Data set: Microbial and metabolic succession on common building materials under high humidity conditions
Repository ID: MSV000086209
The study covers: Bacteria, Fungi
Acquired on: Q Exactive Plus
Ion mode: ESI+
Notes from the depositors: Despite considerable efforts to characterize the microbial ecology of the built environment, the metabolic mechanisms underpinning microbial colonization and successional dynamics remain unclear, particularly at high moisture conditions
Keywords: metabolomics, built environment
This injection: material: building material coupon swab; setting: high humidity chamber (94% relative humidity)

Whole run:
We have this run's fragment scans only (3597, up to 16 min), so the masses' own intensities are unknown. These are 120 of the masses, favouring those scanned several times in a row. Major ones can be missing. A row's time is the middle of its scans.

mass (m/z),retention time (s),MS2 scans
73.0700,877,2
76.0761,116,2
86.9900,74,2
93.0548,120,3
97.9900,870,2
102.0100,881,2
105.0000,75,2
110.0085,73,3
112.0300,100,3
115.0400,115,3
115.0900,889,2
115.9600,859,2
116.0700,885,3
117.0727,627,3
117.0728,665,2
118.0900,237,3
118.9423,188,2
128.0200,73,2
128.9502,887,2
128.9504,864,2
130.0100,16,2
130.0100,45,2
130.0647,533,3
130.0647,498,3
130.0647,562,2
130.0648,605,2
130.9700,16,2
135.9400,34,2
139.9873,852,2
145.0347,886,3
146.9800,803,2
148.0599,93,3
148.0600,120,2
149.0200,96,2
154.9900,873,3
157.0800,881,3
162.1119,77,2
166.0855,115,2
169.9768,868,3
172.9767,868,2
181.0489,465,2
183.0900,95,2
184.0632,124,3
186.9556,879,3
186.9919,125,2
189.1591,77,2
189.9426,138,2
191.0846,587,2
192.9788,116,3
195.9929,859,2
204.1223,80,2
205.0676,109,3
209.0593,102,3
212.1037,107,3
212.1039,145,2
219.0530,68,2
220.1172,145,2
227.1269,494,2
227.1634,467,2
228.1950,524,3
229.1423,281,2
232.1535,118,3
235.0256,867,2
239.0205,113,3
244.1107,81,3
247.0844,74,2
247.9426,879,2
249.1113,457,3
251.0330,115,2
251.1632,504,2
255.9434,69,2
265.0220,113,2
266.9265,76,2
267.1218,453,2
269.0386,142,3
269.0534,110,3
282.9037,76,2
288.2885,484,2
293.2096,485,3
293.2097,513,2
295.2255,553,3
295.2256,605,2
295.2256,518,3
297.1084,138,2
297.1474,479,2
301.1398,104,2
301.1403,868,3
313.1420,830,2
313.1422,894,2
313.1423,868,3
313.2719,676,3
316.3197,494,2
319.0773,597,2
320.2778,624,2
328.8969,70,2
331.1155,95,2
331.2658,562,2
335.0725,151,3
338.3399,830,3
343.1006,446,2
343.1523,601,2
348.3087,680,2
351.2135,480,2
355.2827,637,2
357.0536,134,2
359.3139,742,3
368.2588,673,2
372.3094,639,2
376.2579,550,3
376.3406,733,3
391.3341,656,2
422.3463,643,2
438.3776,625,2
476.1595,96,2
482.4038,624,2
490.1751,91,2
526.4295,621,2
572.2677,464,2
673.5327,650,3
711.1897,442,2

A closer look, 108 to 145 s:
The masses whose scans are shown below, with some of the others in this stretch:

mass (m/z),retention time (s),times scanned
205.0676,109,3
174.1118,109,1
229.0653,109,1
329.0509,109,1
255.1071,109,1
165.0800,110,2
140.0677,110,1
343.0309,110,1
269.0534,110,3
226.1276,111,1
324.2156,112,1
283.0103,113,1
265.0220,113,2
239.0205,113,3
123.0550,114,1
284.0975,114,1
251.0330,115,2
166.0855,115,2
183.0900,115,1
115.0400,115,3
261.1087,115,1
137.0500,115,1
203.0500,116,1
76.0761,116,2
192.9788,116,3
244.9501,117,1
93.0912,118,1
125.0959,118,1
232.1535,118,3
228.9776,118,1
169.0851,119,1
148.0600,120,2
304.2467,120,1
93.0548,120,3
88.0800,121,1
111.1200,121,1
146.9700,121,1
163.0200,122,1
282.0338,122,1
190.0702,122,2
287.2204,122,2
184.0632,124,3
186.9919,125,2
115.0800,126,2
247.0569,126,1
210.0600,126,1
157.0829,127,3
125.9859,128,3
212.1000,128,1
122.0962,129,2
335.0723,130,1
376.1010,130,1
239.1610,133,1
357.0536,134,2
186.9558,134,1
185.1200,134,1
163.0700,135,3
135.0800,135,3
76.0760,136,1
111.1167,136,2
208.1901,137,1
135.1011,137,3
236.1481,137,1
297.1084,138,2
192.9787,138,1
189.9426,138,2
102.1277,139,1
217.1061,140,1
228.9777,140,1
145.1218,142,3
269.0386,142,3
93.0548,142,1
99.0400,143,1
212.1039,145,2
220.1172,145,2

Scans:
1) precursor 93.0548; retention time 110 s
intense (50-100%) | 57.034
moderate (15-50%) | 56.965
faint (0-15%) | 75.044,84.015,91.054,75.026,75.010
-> [M+H]+ of C3H8O3; best candidate, uncertain: Glycerol, OCC(O)CO. Likely class: Organooxygen compounds. A better scan would help confirm this.
Possible structures for C3H8O3 [M+H]+ (probability):
- Glycerol, OCC(O)CO (0.56)
- propane-1,1,2-triol, CC(O)C(O)O (0.07)
- propane-1,2,2-triol, CC(O)(O)CO (0.03)
- other (0.34)

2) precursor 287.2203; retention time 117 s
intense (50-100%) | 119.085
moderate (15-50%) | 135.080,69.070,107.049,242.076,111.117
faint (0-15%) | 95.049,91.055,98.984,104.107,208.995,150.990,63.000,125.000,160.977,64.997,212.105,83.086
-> Likely 2,2,4-Trimethyl-1,3-pentadienol diisobutyrate, CC(C)C(=O)OCC(C)(C)C(OC(=O)C(C)C)C(C)C (C16H30O4, [M+H]+).
Possible structures for C16H30O4 [M+H]+ (probability):
- 2,2,4-Trimethyl-1,3-pentadienol diisobutyrate, CC(C)C(=O)OCC(C)(C)C(OC(=O)C(C)C)C(C)C (0.79)
- other (0.21)

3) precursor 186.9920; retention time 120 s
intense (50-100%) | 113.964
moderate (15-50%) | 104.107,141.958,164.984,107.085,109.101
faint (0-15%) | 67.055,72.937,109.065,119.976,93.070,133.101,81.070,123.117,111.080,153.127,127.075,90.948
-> Likely iron adduct ion: FeC5H9NO3+.

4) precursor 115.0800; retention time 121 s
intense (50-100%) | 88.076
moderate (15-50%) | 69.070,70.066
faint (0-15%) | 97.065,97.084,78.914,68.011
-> No annotation.

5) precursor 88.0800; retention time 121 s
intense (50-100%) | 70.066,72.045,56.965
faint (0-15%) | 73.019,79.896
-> No confident match or formula.

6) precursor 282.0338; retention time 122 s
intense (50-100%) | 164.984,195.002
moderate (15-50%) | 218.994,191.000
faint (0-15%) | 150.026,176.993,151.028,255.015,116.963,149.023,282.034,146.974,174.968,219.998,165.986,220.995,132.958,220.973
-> The ion is C6H14NNaO8P+. This ion alone may not settle the call. Some main peaks are unassigned, so the spectrum may be mixed.

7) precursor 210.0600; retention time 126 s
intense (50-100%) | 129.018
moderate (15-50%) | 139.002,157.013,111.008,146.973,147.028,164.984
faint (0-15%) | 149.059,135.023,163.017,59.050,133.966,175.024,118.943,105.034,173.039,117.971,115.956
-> C6H12NO7+; most likely C6H8O7 as [M+NH4]+. No structure assigned.
Possible structures for C6H8O7 [M+NH4]+ (probability):
- Citric acid, O=C(O)CC(O)(CC(=O)O)C(=O)O (0.48)
- 2-(dioxiran-3-ylmethyl)-2-hydroxybutanedioic acid, O=C(O)CC(O)(CC1OO1)C(=O)O (0.04)
- 2-[(3R)-3,5,5-trihydroxy-2-oxooxolan-3-yl]acetic acid, O=C(O)CC1(O)CC(O)(O)OC1=O (0.03)
- other (0.45)

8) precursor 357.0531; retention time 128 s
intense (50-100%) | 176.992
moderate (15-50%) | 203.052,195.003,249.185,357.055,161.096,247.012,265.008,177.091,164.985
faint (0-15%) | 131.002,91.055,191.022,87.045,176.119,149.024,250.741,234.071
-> C9H19NaO11P+; most likely C9H19O11P as [M+Na]+. No structure assigned. This ion alone may not settle the call.

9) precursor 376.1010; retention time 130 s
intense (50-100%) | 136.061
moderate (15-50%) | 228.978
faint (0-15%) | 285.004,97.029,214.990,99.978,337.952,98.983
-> C12H19N5O7P+; most likely C12H18N5O7P as [M+H]+. No structure assigned. A better scan would help confirm this.
Possible structures for C12H18N5O7P [M+H]+ (probability):
- CCOP(=O)(O)OCC1OC(n2cnc3c(N)ncnc32)C(O)C1O (0.17)
- other (0.83)

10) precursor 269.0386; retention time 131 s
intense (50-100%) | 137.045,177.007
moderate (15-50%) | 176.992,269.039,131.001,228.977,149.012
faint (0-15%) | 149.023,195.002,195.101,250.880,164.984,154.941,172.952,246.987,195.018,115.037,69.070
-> C6H15NaO8P+; most likely C6H15O8P as [M+Na]+. No structure assigned. A better scan would help confirm this.
Possible structures for C6H15O8P [M+Na]+ (probability):
- glycero-3-phospho-(1'-glycerol), O=P(O)(OCC(O)CO)OCC(O)CO (0.43)
- bis(1,3-dihydroxypropan-2-yl) hydrogen phosphate, O=P(O)(OC(CO)CO)OC(CO)CO (0.06)
- other (0.51)

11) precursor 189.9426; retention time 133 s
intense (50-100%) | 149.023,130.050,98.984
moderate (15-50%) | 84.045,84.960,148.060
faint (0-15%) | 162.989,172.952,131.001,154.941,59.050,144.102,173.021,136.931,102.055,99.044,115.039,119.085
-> No annotation.

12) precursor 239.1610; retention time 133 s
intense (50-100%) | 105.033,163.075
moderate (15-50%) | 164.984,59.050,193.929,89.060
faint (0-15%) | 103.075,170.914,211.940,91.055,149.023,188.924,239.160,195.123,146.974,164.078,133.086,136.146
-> Best ion formula, uncertain: C12H24NaO3+. This ion alone may not settle the call.

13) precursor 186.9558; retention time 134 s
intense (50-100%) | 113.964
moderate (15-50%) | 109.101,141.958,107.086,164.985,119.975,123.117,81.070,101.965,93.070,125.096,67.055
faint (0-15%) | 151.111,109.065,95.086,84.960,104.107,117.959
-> Reads as inorganic or metal-containing ion.

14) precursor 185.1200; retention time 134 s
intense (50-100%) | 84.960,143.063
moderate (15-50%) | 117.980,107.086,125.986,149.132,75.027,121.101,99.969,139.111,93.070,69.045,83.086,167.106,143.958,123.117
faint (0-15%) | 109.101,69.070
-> No confident match or formula.

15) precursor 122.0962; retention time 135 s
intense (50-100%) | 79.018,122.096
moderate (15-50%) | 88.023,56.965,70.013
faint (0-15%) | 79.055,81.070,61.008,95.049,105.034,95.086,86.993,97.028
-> The ion is C8H12N+. A better scan would help confirm this. Some main peaks are unassigned, so the spectrum may be mixed.

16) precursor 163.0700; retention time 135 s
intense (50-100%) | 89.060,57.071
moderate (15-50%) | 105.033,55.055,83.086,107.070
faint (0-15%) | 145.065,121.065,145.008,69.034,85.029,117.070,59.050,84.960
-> Fragments with one fitting formula: 107.070 C4H11O3+, 89.060 C4H9O2+. Possible markers: 89.060 (polyethylene glycol unit).

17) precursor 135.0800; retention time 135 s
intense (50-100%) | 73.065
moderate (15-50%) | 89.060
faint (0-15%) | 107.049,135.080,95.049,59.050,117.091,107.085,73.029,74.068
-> The ion is C9H11O+.

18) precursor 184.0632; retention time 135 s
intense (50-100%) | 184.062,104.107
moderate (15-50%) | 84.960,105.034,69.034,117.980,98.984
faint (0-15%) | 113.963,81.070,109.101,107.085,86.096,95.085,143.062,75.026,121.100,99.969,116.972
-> [M+H]+ of C5H13NO4S; best candidate, uncertain: choline sulfate, C[N+](C)(C)CCOS(=O)(=O)[O-]. A better scan would help confirm this.
Possible structures for C5H13NO4S [M+H]+ (probability):
- choline sulfate, C[N+](C)(C)CCOS(=O)(=O)[O-] (0.63)
- other (0.37)

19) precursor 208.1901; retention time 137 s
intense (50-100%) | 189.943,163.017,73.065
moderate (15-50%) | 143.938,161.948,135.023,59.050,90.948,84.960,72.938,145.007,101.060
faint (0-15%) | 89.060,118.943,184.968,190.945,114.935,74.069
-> Best ion formula, uncertain: C10H26NO3+. A better scan would help confirm this. Some main peaks are unassigned, so the spectrum may be mixed.

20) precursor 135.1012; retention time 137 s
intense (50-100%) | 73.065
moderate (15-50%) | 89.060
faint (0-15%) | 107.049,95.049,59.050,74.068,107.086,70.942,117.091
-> Likely 2-(2-Ethoxyethoxy)ethanol, CCOCCOCCO (C6H14O3, [M+H]+). Likely class: Organooxygen compounds.
Possible structures for C6H14O3 [M+H]+ (probability):
- 2-(2-Ethoxyethoxy)ethanol, CCOCCOCCO (0.80)
- other (0.20)

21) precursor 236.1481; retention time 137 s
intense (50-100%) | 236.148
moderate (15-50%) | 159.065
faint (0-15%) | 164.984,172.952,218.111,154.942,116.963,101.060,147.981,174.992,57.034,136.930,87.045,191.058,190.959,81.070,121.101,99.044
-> Fragments with one fitting formula: 87.045 C4H7O2+, 81.070 C6H9+, 57.034 C3H5O+.

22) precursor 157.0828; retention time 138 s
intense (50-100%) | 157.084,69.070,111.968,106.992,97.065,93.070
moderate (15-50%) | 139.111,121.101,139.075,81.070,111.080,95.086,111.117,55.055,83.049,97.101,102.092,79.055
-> Best ion formula, uncertain: C6H14NaO3+. A better scan would help confirm this.

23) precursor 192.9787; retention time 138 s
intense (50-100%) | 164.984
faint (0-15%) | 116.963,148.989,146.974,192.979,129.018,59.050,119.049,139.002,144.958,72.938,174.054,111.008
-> Likely iron adduct ion: FeC4H9O5+. A better scan would help confirm this.

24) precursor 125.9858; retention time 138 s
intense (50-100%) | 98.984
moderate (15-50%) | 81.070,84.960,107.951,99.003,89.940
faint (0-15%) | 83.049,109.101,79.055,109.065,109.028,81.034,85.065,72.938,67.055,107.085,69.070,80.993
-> No annotation.

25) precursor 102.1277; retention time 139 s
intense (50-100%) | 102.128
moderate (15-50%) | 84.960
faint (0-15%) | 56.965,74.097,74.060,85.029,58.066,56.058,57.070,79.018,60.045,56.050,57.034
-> The ion is C6H16N+.

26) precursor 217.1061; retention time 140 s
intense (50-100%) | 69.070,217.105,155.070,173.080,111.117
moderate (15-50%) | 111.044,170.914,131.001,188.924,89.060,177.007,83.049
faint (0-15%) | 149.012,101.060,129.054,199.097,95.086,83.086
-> C10H17O5+; most likely C10H16O5 as [M+H]+. No structure assigned.

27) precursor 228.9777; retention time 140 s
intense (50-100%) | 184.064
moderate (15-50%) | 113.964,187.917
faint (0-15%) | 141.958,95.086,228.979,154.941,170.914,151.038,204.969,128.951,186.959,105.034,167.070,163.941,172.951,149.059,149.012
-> No confident match or formula.

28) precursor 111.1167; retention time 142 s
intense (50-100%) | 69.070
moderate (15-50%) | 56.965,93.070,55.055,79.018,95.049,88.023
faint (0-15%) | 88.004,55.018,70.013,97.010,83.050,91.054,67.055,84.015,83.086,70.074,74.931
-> The ion is C8H15+.

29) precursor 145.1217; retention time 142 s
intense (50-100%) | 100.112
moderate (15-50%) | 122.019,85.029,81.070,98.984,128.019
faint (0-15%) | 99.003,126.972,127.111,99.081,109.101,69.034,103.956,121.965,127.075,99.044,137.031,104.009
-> C8H17O2+; most likely C8H16O2 as [M+H]+. No structure assigned. Some main peaks are unassigned, so the spectrum may be mixed.

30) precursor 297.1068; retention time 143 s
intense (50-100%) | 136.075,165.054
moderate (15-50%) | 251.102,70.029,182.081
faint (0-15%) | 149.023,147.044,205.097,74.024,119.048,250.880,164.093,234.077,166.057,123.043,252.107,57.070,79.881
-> The ion is C13H17N2O6+.

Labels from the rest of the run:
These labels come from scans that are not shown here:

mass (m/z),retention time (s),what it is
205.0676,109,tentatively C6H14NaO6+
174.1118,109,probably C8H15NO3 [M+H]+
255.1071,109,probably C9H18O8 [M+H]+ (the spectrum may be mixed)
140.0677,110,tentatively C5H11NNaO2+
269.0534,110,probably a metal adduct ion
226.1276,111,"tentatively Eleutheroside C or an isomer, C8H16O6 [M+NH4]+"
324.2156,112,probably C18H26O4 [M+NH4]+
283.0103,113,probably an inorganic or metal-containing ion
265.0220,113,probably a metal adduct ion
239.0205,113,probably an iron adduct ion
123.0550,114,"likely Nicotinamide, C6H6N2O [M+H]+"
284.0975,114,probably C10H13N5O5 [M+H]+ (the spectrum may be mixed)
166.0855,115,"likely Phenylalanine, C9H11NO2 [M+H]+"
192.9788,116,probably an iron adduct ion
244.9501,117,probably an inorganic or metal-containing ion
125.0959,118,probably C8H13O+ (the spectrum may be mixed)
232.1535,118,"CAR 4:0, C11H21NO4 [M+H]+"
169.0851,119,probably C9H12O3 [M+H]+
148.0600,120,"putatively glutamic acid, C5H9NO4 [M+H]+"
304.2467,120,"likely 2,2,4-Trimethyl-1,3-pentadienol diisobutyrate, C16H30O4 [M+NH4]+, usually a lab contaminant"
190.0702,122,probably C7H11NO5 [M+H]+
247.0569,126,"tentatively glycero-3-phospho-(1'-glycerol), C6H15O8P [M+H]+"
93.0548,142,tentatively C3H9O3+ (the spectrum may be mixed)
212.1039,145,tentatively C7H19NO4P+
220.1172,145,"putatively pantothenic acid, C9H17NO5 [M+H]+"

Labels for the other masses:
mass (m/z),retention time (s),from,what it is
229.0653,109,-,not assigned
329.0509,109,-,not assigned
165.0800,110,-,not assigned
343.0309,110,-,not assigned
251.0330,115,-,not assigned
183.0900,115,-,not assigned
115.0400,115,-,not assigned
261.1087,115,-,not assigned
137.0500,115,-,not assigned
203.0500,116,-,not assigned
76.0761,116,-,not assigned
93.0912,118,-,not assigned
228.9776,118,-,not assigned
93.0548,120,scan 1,"tentatively Glycerol, C3H8O3 [M+H]+"
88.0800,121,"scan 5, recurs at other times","not assigned (perhaps background, or a peak's tail)"
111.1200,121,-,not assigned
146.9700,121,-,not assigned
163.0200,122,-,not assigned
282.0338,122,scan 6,probably C6H14NNaO8P+ (the spectrum may be mixed)
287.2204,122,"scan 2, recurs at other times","likely 2,2,4-Trimethyl-1,3-pentadienol diisobutyrate, C16H30O4 [M+H]+, usually a lab contaminant (perhaps background, or a peak's tail)"
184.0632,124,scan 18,"tentatively choline sulfate, C5H13NO4S [M+H]+"
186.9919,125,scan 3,probably an iron adduct ion
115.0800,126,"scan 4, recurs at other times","not assigned (perhaps background, or a peak's tail)"
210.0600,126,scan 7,probably C6H8O7 [M+NH4]+
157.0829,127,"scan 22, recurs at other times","tentatively C6H14NaO3+ (perhaps background, or a peak's tail)"
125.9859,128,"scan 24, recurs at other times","not assigned (perhaps background, or a peak's tail)"
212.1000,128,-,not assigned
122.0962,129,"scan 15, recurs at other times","probably C8H12N+ (the spectrum may be mixed) (perhaps background, or a peak's tail)"
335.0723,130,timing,probably [M+H]+ of the molecule that gives 357.0536 (C9H19O11P)
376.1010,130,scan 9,probably C12H18N5O7P [M+H]+
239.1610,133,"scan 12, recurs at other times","tentatively C12H24NaO3+ (perhaps background, or a peak's tail)"
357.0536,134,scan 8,probably C9H19O11P [M+Na]+
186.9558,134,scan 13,probably an inorganic or metal-containing ion
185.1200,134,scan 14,not assigned
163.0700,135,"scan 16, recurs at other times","not assigned (perhaps background, or a peak's tail)"
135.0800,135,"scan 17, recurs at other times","probably C9H11O+ (perhaps background, or a peak's tail)"
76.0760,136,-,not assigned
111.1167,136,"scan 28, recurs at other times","probably C8H15+ (perhaps background, or a peak's tail)"
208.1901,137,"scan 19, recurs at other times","tentatively C10H26NO3+ (the spectrum may be mixed) (perhaps background, or a peak's tail)"
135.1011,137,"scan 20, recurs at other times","likely 2-(2-Ethoxyethoxy)ethanol, C6H14O3 [M+H]+, usually a lab contaminant (perhaps background, or a peak's tail)"
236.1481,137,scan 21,not assigned
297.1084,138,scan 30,C13H17N2O6+
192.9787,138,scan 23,probably an iron adduct ion
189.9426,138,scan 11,not assigned
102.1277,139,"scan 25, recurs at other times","probably C6H16N+ (perhaps background, or a peak's tail)"
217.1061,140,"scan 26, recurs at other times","probably C10H16O5 [M+H]+ (perhaps background, or a peak's tail)"
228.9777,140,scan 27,not assigned
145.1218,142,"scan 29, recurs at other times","probably C8H16O2 [M+H]+ (the spectrum may be mixed) (perhaps background, or a peak's tail)"
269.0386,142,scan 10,probably C6H15O8P [M+Na]+
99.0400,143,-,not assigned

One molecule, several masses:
- At 134 s, 2 masses probably come from one molecule, C9H19O11P: 357.0536 [M+Na]+ and 335.0723 [M+H]+.